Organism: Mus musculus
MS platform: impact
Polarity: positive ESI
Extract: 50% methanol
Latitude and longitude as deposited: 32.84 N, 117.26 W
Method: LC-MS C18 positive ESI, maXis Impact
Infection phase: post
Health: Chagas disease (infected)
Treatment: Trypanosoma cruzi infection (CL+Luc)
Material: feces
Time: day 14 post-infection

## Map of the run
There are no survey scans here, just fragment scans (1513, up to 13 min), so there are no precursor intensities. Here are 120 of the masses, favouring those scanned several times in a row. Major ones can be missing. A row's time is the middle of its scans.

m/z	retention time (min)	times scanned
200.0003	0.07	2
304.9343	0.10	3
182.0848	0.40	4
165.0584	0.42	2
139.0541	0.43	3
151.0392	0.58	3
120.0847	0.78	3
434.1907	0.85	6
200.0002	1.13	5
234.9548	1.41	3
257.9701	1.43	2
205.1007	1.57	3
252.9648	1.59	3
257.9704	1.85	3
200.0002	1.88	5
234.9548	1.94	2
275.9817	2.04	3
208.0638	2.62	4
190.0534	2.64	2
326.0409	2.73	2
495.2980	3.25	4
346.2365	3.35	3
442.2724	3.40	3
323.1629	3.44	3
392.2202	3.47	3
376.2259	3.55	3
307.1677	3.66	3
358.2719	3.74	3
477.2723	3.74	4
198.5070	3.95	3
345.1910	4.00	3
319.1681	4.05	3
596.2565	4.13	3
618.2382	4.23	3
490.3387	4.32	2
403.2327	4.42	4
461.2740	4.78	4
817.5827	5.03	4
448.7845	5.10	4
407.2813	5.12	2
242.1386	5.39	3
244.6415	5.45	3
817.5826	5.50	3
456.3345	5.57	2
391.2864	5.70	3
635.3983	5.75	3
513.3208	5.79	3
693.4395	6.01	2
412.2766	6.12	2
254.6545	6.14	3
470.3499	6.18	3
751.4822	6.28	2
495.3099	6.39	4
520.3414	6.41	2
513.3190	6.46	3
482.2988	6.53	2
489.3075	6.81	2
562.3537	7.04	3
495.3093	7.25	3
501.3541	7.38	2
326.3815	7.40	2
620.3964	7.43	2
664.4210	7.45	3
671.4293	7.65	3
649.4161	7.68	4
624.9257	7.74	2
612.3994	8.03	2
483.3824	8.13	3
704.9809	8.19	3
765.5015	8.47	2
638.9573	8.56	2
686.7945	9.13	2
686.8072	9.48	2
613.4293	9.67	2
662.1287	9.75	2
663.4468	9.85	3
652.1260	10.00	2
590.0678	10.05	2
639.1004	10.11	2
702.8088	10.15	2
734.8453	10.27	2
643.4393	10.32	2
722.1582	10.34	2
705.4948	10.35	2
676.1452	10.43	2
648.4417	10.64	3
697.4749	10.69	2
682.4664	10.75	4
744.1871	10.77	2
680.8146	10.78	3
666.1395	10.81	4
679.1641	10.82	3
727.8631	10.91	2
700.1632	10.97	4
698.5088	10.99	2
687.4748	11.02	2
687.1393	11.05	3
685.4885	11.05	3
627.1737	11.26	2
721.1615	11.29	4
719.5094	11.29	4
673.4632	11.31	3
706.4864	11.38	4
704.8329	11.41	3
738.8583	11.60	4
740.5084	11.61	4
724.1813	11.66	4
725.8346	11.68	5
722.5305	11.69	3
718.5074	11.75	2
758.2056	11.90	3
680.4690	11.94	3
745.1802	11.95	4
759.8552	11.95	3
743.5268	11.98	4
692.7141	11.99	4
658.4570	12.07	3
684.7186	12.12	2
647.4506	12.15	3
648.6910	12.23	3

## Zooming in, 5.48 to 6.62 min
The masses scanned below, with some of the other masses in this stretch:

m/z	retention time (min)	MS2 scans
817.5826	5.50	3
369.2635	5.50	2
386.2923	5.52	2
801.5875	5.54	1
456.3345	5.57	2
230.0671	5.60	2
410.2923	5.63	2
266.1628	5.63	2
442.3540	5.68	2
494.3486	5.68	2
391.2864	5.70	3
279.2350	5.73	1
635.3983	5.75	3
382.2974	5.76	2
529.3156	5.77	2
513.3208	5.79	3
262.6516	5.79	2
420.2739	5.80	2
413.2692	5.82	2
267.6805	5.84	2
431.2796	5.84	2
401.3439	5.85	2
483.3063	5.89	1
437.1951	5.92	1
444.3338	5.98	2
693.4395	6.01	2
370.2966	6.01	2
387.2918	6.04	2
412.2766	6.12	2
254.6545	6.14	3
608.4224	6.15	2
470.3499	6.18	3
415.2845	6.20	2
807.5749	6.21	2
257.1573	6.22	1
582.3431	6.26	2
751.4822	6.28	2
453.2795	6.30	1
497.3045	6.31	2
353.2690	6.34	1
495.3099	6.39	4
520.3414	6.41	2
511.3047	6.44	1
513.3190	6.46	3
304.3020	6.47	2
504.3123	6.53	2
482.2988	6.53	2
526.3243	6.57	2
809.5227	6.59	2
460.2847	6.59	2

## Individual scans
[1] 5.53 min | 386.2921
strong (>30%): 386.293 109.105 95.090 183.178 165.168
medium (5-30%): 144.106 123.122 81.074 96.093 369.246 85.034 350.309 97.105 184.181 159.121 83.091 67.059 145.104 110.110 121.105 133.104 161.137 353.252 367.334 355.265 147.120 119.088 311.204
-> Ion formula probably C21H40NO5+. This ion alone may not settle the call. Some main peaks are unassigned, so the spectrum may be mixed.

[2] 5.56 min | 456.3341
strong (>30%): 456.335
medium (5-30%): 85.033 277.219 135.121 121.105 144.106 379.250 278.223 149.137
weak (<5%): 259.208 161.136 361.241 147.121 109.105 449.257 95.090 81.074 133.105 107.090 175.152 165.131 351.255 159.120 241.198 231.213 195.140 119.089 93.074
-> Ion formula probably C25H46NO6+.

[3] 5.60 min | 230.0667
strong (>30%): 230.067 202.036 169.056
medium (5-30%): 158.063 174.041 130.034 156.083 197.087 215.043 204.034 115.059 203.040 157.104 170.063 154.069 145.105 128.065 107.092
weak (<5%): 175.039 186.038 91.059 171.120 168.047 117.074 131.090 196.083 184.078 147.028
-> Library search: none. No formula scored well. Neutral losses: C2H4 to 202.036.

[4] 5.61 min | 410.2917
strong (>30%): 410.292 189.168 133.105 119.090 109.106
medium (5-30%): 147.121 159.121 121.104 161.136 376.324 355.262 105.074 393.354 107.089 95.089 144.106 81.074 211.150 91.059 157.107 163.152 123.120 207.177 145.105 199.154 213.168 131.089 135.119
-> Ion formula probably C23H40NO5+. This scan alone may not settle the call. Some main peaks are unassigned, so the spectrum may be mixed.

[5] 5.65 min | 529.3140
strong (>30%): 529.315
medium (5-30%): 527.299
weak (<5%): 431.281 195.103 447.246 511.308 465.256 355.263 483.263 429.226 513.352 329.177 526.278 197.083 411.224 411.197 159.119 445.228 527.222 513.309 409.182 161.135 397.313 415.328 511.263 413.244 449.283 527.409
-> Ion formula probably C29H46NaO7+. This scan alone may not settle the call.

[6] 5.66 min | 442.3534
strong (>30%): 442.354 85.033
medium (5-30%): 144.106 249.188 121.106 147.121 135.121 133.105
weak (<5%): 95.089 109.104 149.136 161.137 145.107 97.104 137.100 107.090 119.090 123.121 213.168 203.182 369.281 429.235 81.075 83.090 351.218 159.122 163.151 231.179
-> Ion formula probably C25H48NO5+. This scan alone may not settle the call.

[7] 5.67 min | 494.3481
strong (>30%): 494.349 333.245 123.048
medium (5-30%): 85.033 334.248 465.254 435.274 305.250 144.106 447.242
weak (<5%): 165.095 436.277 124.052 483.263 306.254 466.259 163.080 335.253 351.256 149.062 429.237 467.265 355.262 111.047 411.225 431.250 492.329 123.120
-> Ion formula probably C28H48NO6+. This scan alone may not settle the call.

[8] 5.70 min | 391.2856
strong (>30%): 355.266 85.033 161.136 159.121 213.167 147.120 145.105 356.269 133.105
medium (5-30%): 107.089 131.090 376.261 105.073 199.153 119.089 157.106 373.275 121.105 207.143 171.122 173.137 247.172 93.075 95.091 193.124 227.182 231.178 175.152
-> Ion formula C24H39O4+; adduct and structure open. This scan alone may not settle the call. Some main peaks are unassigned, so the spectrum may be mixed.

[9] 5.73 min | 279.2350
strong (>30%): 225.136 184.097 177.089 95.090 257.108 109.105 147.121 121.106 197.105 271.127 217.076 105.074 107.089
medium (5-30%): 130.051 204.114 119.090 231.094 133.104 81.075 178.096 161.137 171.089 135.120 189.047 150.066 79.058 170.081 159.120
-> Ion formula probably C18H31O2+. This ion alone may not settle the call. Some main peaks are unassigned, so the spectrum may be mixed.

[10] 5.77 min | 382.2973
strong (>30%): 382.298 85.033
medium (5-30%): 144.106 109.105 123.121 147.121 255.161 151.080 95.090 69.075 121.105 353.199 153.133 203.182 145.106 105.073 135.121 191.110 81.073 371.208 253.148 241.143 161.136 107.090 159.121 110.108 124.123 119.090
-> Ion formula probably C22H40NO4+. This scan alone may not settle the call. Some main peaks are unassigned, so the spectrum may be mixed.

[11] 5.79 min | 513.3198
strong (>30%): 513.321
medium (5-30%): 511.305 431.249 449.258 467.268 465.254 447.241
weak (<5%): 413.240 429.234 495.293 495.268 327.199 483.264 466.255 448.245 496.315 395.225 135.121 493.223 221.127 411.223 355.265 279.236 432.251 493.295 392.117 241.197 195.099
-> Ion formula probably C29H46NaO6+. This scan alone may not settle the call.

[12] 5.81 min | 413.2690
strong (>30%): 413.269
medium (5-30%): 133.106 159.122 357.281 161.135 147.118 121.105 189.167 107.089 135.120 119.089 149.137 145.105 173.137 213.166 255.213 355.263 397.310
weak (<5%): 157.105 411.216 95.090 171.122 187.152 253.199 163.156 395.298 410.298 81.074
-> Ion formula C24H38NaO4+; adduct and structure open.

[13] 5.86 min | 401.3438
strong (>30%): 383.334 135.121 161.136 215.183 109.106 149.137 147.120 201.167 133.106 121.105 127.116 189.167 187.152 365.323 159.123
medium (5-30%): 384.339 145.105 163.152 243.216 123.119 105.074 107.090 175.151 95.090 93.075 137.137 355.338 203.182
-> Ion formula C27H45O2+; adduct and structure open. Some main peaks are unassigned, so the spectrum may be mixed.

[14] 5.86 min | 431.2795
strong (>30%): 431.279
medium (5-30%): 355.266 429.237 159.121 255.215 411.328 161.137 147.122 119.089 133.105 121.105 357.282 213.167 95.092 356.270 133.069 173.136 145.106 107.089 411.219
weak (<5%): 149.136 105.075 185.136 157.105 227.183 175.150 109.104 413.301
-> Ion formula probably C24H40NaO5+.

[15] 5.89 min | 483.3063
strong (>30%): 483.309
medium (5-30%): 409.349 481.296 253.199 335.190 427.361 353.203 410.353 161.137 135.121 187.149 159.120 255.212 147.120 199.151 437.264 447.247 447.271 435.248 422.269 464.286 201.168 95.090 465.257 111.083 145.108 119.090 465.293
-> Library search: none. No formula scored well. Neutral losses: C2H6O to 437.264.

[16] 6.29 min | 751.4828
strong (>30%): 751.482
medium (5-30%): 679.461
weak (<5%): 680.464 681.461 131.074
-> Ion formula probably C36H72NaO14+. This ion alone may not settle the call. (p = 0.75).
Annotated peaks: 751.482 C36H72NaO14+ (precursor); 679.461 C33H68NaO12+ (loss of C3H4O2)

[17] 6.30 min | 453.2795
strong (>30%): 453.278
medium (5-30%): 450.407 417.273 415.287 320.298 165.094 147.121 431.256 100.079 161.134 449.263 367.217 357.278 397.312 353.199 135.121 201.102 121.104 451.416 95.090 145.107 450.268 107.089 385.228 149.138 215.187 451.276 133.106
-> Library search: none. No formula scored well.

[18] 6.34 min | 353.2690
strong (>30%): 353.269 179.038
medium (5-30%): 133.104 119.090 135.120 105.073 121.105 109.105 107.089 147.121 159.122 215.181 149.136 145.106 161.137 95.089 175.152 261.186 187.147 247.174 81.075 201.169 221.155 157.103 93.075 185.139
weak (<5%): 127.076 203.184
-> Ion formula probably C21H37O4+. This scan alone may not settle the call. Some main peaks are unassigned, so the spectrum may be mixed.

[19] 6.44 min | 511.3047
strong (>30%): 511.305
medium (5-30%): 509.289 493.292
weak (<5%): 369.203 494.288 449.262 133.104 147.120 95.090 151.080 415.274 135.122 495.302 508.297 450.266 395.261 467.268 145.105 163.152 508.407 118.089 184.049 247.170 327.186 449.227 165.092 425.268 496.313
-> Ion formula probably C29H44NaO6+. This scan alone may not settle the call.

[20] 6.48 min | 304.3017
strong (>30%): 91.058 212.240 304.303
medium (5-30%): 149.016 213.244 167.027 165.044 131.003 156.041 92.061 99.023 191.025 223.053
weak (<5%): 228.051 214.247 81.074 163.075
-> Ion formula C21H38N+; adduct and structure open. This scan alone may not settle the call.

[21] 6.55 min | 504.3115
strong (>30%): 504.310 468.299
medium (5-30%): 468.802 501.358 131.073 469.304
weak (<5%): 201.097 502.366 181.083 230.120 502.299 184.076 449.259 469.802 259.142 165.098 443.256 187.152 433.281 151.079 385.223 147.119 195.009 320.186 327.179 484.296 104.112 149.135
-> Ion formula probably C25H47NO7P+. Possibly formed in the source.

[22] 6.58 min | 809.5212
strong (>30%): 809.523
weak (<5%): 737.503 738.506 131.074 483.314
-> Ion formula probably C39H78NaO15+. This ion alone may not settle the call. (p = 0.67).
Annotated peaks: 809.523 C39H78NaO15+ (precursor); 737.503 C36H74NaO13+ (loss of C3H4O2)

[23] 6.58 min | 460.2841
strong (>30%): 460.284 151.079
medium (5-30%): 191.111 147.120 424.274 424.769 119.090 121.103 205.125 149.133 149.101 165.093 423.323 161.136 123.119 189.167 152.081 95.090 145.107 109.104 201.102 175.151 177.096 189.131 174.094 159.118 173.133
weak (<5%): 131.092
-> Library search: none. No formula scored well.

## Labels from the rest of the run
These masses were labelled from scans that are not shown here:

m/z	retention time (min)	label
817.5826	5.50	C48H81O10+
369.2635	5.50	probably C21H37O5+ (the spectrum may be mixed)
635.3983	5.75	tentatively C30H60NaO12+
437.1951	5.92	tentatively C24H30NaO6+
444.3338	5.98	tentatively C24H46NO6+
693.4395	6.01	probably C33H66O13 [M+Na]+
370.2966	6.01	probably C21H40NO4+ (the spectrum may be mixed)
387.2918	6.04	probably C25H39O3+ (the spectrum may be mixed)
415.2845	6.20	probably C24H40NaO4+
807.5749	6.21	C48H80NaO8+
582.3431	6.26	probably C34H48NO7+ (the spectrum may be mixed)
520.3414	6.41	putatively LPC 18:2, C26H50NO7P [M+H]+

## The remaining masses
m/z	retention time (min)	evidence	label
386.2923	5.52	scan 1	tentatively C21H40NO5+ (the spectrum may be mixed)
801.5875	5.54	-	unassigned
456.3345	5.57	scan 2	tentatively C25H46NO6+
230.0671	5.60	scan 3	unassigned
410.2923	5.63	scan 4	tentatively C23H40NO5+ (the spectrum may be mixed)
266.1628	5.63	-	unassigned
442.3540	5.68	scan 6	tentatively C25H48NO5+
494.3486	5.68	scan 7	tentatively C28H48NO6+
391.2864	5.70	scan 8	probably C24H39O4+ (the spectrum may be mixed)
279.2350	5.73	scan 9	tentatively C18H31O2+ (the spectrum may be mixed)
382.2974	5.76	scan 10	tentatively C22H40NO4+ (the spectrum may be mixed)
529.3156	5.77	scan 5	tentatively C29H46NaO7+
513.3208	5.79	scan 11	tentatively C29H46NaO6+
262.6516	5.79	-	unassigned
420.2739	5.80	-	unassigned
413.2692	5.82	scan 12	probably C24H38NaO4+
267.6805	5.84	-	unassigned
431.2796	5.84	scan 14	tentatively C24H40NaO5+
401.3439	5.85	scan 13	probably C27H45O2+ (the spectrum may be mixed)
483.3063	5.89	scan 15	unassigned
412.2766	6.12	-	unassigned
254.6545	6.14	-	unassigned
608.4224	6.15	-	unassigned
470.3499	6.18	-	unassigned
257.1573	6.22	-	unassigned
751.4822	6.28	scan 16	tentatively C36H72NaO14+
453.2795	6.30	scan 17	unassigned
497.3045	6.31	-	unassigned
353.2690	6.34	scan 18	tentatively C21H37O4+ (the spectrum may be mixed)
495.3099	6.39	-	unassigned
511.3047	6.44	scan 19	tentatively C29H44NaO6+
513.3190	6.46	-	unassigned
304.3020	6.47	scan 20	probably C21H38N+
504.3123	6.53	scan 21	tentatively C25H47NO7P+
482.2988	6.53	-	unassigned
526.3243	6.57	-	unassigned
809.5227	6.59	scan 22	tentatively C39H78NaO15+
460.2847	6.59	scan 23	unassigned